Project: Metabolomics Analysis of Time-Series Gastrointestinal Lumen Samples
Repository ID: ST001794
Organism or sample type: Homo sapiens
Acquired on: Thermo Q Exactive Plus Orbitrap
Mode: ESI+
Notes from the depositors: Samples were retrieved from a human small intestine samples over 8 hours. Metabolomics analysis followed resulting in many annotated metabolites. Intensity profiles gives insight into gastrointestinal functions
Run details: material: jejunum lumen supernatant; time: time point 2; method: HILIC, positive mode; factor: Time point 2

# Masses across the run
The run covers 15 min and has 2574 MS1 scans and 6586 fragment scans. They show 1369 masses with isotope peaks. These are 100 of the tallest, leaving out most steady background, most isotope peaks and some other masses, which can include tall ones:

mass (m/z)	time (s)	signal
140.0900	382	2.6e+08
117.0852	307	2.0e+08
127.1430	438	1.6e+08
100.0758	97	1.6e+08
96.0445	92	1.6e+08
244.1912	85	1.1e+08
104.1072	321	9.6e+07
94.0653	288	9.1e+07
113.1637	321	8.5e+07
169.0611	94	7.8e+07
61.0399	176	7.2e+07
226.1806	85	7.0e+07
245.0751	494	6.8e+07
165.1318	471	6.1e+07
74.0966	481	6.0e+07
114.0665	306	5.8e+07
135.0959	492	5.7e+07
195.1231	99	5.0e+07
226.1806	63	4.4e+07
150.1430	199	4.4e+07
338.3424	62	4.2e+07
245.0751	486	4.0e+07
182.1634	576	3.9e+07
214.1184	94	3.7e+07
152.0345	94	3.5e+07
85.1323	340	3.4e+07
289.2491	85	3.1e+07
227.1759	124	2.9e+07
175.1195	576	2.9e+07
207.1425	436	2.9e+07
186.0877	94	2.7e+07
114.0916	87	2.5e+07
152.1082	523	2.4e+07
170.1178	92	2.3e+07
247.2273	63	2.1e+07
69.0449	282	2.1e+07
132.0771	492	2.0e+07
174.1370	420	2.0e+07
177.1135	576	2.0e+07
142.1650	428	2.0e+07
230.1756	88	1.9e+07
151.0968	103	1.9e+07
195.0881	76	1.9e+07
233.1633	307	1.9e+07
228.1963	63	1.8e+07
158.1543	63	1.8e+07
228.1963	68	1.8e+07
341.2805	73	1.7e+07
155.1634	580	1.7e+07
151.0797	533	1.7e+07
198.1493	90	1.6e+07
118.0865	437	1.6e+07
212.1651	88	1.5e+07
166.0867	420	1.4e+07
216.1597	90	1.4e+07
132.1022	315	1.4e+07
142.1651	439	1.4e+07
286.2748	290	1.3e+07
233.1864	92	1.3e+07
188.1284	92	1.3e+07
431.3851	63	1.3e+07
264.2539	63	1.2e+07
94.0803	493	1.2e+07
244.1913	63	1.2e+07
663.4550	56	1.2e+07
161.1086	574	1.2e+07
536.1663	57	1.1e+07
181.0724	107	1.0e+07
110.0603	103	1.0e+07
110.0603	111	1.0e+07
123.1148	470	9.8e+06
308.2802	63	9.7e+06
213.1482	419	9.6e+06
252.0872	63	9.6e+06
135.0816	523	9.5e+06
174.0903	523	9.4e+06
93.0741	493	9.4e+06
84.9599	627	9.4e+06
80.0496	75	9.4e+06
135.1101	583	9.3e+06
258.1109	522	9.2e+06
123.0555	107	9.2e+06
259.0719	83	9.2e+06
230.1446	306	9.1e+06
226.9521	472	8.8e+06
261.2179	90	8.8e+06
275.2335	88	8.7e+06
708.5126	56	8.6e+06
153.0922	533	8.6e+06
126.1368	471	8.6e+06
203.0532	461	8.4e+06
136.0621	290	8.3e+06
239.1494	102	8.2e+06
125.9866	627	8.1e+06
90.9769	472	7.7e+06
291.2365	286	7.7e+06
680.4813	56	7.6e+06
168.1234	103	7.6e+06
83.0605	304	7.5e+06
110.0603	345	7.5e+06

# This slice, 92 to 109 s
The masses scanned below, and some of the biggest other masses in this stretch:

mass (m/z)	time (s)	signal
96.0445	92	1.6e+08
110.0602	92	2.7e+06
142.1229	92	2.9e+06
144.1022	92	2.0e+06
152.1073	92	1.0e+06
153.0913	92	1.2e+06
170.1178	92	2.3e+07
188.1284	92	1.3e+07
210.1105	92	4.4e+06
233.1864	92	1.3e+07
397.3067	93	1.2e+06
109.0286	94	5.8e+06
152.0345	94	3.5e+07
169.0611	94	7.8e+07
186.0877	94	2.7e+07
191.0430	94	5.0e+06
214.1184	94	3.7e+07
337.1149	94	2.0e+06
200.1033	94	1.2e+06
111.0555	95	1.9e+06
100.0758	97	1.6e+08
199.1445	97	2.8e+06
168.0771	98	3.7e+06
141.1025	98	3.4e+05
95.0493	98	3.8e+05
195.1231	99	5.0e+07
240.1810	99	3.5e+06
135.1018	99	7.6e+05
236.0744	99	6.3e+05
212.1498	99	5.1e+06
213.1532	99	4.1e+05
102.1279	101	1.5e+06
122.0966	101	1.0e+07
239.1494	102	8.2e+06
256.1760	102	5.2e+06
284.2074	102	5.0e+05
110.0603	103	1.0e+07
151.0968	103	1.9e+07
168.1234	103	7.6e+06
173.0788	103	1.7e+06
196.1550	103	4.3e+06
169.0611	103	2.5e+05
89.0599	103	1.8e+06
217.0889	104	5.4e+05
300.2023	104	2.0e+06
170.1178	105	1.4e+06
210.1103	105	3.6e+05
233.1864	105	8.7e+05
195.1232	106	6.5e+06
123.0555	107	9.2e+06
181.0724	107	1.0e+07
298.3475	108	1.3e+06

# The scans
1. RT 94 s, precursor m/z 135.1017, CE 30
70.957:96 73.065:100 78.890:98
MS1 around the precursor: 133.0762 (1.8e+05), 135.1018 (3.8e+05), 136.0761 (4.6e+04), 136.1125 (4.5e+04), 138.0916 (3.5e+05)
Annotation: C6H15O3+; most likely C6H14O3 as [M+H]+. No structure assigned.

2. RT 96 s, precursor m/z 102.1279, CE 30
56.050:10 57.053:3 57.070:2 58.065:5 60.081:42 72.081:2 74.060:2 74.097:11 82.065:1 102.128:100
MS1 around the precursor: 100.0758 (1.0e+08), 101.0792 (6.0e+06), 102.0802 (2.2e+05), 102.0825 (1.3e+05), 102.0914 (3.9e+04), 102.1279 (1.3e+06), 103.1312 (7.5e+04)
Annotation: Ion formula C6H16N+; adduct and structure open. Confidence 1.00. Likely class: Organonitrogen compounds.
Assigned peaks: 102.128 = C6H16N+ (precursor) | 74.097 = C4H12N+ (loss of C2H4) | 60.081 = C3H10N+ (loss of C3H6) | 58.065 = C3H8N+ (loss of C3H8) | 57.070 = C4H9+ (loss of C2H7N)

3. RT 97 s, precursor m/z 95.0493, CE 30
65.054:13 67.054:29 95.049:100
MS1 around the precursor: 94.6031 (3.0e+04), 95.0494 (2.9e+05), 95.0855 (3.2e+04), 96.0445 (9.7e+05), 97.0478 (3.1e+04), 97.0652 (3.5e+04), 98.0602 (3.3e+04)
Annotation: Tentatively Phenol, Oc1ccccc1 (C6H6O, [M+H]+). This scan alone may not settle the call. Confidence 0.64.
Structure candidates for C6H6O [M+H]+, most likely first: 0.64 Phenol, Oc1ccccc1 | 0.03 bicyclo[2.2.0]hex-5-en-2-one, O=C1CC2C=CC12 | 0.33 something else
Assigned peaks: 95.049 = C6H7O+ (precursor) | 67.054 = C5H7+ (loss of CO)

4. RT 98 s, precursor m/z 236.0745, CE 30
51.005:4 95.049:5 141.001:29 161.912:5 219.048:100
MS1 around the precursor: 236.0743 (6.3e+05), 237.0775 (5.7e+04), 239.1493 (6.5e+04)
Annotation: [M+NH4]+ of C12H10O2S: Diphenylsulfone, O=S(=O)(c1ccccc1)c1ccccc1. Confidence 0.95. Likely class: Benzene and substituted derivatives.
Structure candidates for C12H10O2S [M+NH4]+, most likely first: 0.95 Diphenylsulfone, O=S(=O)(c1ccccc1)c1ccccc1 | 0.05 something else
Assigned peaks: 219.048 = C12H11O2S+ (loss of NH3) | 141.001 = C6H5O2S+ from *S(=O)(=O)c1ccccc1 | 95.049 = C6H7O+

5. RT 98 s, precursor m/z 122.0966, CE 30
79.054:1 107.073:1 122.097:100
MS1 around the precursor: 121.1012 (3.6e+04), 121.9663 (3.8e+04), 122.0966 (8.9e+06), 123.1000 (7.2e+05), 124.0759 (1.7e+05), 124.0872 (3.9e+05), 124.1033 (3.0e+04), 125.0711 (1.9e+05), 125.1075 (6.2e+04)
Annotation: C8H12N+; most likely C8H11N as [M+H]+. No structure assigned. This scan alone may not settle the call. Confidence 0.73.
Structure candidates for C8H11N [M+H]+, most likely first: 0.35 2,4,6-Trimethylpyridine, Cc1cc(C)nc(C)c1 | 0.04 2,6-Xylidine, Cc1cccc(C)c1N | 0.61 something else
Assigned peaks: 122.097 = C8H12N+ (precursor) | 107.073 = C7H9N+• | 79.054 = C6H7+ (loss of C2H5N)

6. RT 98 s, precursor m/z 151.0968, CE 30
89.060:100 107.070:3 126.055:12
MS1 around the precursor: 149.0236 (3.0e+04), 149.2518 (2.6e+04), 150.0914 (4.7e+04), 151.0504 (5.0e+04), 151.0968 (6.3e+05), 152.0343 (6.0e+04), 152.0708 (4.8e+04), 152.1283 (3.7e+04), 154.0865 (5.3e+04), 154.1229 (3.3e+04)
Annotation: C6H15O4+; most likely C6H14O4 as [M+H]+. No structure assigned. Confidence 0.78.
Structure candidates for C6H14O4 [M+H]+, most likely first: 0.41 Triethylene glycol, OCCOCCOCCO | 0.59 something else
Assigned peaks: 89.060 = C4H9O2+ (loss of C2H6O2)

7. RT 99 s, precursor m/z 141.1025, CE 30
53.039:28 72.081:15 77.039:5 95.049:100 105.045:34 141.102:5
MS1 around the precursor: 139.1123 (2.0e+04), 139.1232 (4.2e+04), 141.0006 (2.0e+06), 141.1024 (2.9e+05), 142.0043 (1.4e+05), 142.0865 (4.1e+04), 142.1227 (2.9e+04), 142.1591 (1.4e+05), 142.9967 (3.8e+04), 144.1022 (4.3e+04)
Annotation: C7H13N2O+; most likely C7H12N2O as [M+H]+. No structure assigned. Confidence 0.71. The spectrum may be mixed.
Assigned peaks: 141.102 = C7H13N2O+ (precursor) | 95.049 = C6H7O+ (loss of CH6N2) | 77.039 = C6H5+ | 72.081 = C4H10N+ (loss of C3H3NO) | 53.039 = C4H5+ (loss of C3H8N2O)

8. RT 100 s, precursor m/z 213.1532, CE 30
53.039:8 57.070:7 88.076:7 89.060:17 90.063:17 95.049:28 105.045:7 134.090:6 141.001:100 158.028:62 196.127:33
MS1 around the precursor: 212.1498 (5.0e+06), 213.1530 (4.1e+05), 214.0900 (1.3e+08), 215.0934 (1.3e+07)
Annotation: Mass differences fit NH3 to 196.127. Formula: undetermined. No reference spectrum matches.

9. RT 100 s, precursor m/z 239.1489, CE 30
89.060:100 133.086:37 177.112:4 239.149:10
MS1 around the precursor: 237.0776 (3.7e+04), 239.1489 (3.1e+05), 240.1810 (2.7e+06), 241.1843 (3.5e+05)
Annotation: Likely pentaethylene glycol, OCCOCCOCCOCCOCCO (C10H22O6, [M+H]+). Confidence 0.90. Likely class: Organooxygen compounds.
Structure candidates for C10H22O6 [M+H]+, most likely first: 0.90 pentaethylene glycol, OCCOCCOCCOCCOCCO | 0.10 something else
Assigned peaks: 239.149 = C10H23O6+ (precursor) | 177.112 = C8H17O4+ from *CCOCCOCCOCCO | 133.086 = C6H13O3+ from *CCOCCOCCO | 89.060 = C4H9O2+ from *CCOCCO

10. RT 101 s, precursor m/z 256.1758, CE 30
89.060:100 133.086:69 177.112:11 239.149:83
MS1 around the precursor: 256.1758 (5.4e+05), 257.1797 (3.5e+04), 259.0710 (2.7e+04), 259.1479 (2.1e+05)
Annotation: Appears at about the same time as scan 9, and the two masses fit one molecule, C10H22O6, as [M+H]+ there and [M+NH4]+ here. [M+NH4]+ of C10H22O6: pentaethylene glycol, OCCOCCOCCOCCOCCO. Confidence 0.91. Likely class: Organooxygen compounds.
Structure candidates for C10H22O6 [M+NH4]+, most likely first: 0.91 pentaethylene glycol, OCCOCCOCCOCCOCCO | 0.09 something else
Assigned peaks: 239.149 = C10H23O6+ (loss of NH3) | 177.112 = C8H17O4+ from *CCOCCOCCOCCO | 133.086 = C6H13O3+ from *CCOCCOCCO | 89.060 = C4H9O2+ from *CCOCCO

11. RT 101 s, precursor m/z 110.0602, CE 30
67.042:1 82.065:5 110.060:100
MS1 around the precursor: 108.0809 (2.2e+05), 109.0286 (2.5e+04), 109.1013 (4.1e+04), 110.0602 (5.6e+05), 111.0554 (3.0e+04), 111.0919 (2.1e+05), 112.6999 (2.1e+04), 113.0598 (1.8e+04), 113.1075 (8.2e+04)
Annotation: C6H8NO+; most likely C6H7NO as [M+H]+. No structure assigned. Confidence 0.86.
Structure candidates for C6H7NO [M+H]+, most likely first: 0.13 Cn1cccc1C=O | 0.07 3-Hydroxy-2-methylpyridine, Cc1ncccc1O | 0.05 6-Methyl-3-hydroxypyridine, Cc1ccc(O)cn1 | 0.75 something else
Assigned peaks: 110.060 = C6H8NO+ (precursor) | 82.065 = C5H8N+ (loss of CO)

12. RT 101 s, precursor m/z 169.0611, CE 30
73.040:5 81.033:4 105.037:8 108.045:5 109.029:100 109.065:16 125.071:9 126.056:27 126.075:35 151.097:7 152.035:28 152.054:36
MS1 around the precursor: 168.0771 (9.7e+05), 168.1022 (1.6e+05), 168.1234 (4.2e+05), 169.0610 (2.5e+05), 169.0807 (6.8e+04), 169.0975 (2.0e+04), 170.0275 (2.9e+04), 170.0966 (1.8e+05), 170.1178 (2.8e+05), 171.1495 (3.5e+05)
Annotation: C7H9N2O3+; most likely C7H8N2O3 as [M+H]+. No structure assigned. Confidence 0.85.
Structure candidates for C7H8N2O3 [M+H]+, most likely first: 0.21 NC(=O)NCc1ccc(C=O)o1 (in silico) | 0.79 something else
Assigned peaks: 152.035 = C7H6NO3+ (loss of NH3) | 126.056 = C6H8NO2+ (loss of HNCO) | 125.071 = C6H9N2O+ (loss of CO2) | 109.029 = C6H5O2+ (loss of CH4N2O) | 108.045 = C6H6NO+ (loss of CH3NO2) | 81.033 = C5H5O+ (loss of C2H4N2O2) | 73.040 = C2H5N2O+ (loss of C5H4O2)

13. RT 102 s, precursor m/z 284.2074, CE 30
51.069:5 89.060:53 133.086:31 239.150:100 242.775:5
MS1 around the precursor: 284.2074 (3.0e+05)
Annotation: Tentatively 3,6,9,12,15-Pentaoxaheptadecan-1-ol, CCOCCOCCOCCOCCOCCO (C12H26O6, [M+NH4]+). Confidence 0.55. Likely class: Organooxygen compounds.
Structure candidates for C12H26O6 [M+NH4]+, most likely first: 0.55 3,6,9,12,15-Pentaoxaheptadecan-1-ol, CCOCCOCCOCCOCCOCCO | 0.45 something else
Assigned peaks: 239.150 = C10H23O6+ (loss of C2H7N) | 133.086 = C6H13O3+ | 89.060 = C4H9O2+

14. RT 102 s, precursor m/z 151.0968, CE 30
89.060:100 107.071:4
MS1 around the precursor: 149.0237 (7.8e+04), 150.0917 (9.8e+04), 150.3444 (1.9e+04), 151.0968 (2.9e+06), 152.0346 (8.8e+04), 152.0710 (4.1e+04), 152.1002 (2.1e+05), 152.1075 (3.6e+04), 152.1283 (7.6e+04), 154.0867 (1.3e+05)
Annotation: Likely Triethylene glycol, OCCOCCOCCO (C6H14O4, [M+H]+). Confidence 0.81. Likely class: Organooxygen compounds.
Structure candidates for C6H14O4 [M+H]+, most likely first: 0.81 Triethylene glycol, OCCOCCOCCO | 0.19 something else
Assigned peaks: 107.071 = C4H11O3+ (loss of C2H4O) | 89.060 = C4H9O2+ from *CCOCCO

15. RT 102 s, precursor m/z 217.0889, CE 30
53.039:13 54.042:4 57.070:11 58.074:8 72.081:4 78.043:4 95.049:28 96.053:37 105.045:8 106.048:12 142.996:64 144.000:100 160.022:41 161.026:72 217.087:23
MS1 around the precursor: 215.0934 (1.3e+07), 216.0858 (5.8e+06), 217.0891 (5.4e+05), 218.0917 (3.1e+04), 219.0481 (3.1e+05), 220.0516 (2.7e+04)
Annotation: Likely magnesium adduct ion: MgC4H16N3O4Na+. Confidence 0.55.

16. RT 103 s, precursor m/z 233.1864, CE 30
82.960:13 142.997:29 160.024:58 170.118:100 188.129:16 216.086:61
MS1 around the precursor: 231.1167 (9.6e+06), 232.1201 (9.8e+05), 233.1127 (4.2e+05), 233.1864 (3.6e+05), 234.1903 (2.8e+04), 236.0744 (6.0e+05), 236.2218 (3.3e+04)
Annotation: Best ion formula, uncertain: C11H25N2O3+. Some main peaks are unassigned, so the spectrum may be mixed. The spectrum may be mixed.

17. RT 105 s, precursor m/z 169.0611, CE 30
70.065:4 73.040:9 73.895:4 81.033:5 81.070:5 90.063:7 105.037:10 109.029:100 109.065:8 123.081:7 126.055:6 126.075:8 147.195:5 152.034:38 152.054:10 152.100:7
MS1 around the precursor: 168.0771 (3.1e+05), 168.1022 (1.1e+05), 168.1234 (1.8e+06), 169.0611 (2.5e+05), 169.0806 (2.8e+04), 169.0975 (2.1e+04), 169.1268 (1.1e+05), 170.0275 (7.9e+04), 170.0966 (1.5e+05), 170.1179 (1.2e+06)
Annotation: C7H9N2O3+; most likely C7H8N2O3 as [M+H]+. No structure assigned. Confidence 0.87.
Structure candidates for C7H8N2O3 [M+H]+, most likely first: 0.21 NC(=O)NCc1ccc(C=O)o1 (in silico) | 0.79 something else
Assigned peaks: 152.034 = C7H6NO3+ (loss of NH3) | 126.055 = C6H8NO2+ (loss of HNCO) | 109.029 = C6H5O2+ (loss of CH4N2O) | 81.070 = C6H9+ (loss of CN2O3) | 81.033 = C5H5O+ (loss of C2H4N2O2) | 73.040 = C2H5N2O+ (loss of C5H4O2)

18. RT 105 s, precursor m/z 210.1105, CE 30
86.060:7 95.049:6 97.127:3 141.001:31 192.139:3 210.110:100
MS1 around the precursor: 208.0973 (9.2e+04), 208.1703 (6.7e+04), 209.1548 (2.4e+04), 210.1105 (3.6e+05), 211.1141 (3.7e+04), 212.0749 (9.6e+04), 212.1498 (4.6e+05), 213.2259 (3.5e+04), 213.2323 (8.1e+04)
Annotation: Ion formula C9H17NNaO3+; adduct and structure open. Another ion of the same compound would help confirm this.

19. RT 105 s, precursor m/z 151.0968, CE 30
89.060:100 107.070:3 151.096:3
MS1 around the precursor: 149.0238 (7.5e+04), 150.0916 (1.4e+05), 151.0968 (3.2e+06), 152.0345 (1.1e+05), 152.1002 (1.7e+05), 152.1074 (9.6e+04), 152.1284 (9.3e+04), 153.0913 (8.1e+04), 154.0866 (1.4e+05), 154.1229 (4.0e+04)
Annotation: Likely Triethylene glycol, OCCOCCOCCO (C6H14O4, [M+H]+). Confidence 0.81. Likely class: Organooxygen compounds.
Structure candidates for C6H14O4 [M+H]+, most likely first: 0.81 Triethylene glycol, OCCOCCOCCO | 0.19 something else
Assigned peaks: 151.096 = C6H15O4+ (precursor) | 89.060 = C4H9O2+ from *CCOCCO

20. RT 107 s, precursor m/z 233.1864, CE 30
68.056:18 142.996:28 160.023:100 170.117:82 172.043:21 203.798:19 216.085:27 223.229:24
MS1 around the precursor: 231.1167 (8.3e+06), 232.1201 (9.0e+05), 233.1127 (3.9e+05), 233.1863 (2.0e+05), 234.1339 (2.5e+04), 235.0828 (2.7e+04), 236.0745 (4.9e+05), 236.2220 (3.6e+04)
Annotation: Best ion formula, uncertain: C11H25N2O3+. The call may need more than this one scan. Some main peaks are unassigned, so the spectrum may be mixed. The spectrum may be mixed.

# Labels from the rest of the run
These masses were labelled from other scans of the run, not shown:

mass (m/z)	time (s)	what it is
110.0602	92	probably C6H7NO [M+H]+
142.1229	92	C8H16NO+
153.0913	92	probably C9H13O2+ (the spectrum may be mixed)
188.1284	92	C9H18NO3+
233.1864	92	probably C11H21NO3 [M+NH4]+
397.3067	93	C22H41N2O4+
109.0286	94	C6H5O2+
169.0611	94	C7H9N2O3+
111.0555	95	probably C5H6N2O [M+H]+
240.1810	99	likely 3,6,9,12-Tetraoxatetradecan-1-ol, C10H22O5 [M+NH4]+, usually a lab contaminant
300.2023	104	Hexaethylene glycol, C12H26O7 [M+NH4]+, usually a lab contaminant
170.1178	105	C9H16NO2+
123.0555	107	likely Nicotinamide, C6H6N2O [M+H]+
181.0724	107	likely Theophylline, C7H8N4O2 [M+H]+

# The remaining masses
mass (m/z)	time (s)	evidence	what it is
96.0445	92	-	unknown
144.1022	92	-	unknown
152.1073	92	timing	probably [M+H-2H2O]+ of the molecule that gives 188.1284 (C9H17NO3)
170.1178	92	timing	probably [M+H-H2O]+ of the molecule that gives 188.1284 (C9H17NO3)
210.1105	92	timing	probably [M+Na]+ of the molecule that gives 188.1284 (C9H17NO3)
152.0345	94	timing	probably [M+H-NH3]+ of the molecule that gives 169.0611 (C7H8N2O3)
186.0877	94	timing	probably [M+NH4]+ of the molecule that gives 169.0611 (C7H8N2O3)
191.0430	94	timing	probably [M+Na]+ of the molecule that gives 169.0611 (C7H8N2O3)
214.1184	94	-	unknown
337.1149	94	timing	probably [2M+H]+ of the molecule that gives 169.0611 (C7H8N2O3)
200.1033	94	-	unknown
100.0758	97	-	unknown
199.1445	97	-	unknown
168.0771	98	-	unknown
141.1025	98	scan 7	probably C7H12N2O [M+H]+ (the spectrum may be mixed)
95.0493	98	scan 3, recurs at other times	tentatively Phenol, C6H6O [M+H]+ (perhaps background, or a peak's tail)
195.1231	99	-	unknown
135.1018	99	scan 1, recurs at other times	probably C6H14O3 [M+H]+ (perhaps background, or a peak's tail)
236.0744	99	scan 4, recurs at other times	Diphenylsulfone, C12H10O2S [M+NH4]+, usually a lab contaminant (perhaps background, or a peak's tail)
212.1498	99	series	probably a PEG-type polymer or detergent, in a series with steps of C2H4O
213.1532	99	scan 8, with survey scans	probably an isotope peak of 212.1498
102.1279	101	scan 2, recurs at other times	C6H16N+ (perhaps background, or a peak's tail)
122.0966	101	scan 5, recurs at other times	probably C8H11N [M+H]+ (perhaps background, or a peak's tail)
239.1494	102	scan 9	likely pentaethylene glycol, C10H22O6 [M+H]+, usually a lab contaminant
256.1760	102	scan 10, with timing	probably [M+NH4]+ of the molecule that gives 239.1494 (likely pentaethylene glycol), usually a lab contaminant
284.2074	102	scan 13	tentatively 3,6,9,12,15-Pentaoxaheptadecan-1-ol, C12H26O6 [M+NH4]+, usually a lab contaminant
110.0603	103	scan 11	probably C6H7NO [M+H]+
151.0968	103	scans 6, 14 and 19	likely Triethylene glycol, C6H14O4 [M+H]+, usually a lab contaminant
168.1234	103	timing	probably [M+NH4]+ of the molecule that gives 151.0968 (likely Triethylene glycol), usually a lab contaminant
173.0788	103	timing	probably [M+Na]+ of the molecule that gives 151.0968 (likely Triethylene glycol), usually a lab contaminant
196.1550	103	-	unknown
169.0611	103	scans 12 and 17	probably C7H8N2O3 [M+H]+
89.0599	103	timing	probably an in-source fragment of the molecule that gives 151.0968 (likely Triethylene glycol), usually a lab contaminant
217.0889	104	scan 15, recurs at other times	probably a magnesium adduct ion (perhaps background, or a peak's tail)
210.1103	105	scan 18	probably C9H17NNaO3+
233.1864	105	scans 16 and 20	tentatively C11H25N2O3+ (the spectrum may be mixed)
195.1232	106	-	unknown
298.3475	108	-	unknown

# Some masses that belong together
- At 92 s, 4 masses probably come from one molecule, C9H17NO3: 188.1284 [M+H]+, 210.1105 [M+Na]+, 170.1178 [M+H-H2O]+ and 152.1073 [M+H-2H2O]+.
- At 94 s, 5 masses probably come from one molecule, C7H8N2O3: 169.0611 [M+H]+, 191.0430 [M+Na]+, 186.0877 [M+NH4]+, 337.1149 [2M+H]+ and 152.0345 [M+H-NH3]+.
- At 102 s, 2 masses probably come from one molecule, likely pentaethylene glycol (C10H22O6), usually a lab contaminant: 239.1494 [M+H]+ and 256.1760 [M+NH4]+.
- At 103 s, 4 masses probably come from one molecule, likely Triethylene glycol (C6H14O4), usually a lab contaminant: 151.0968 [M+H]+, 173.0788 [M+Na]+, 168.1234 [M+NH4]+ and 89.0599 fragment.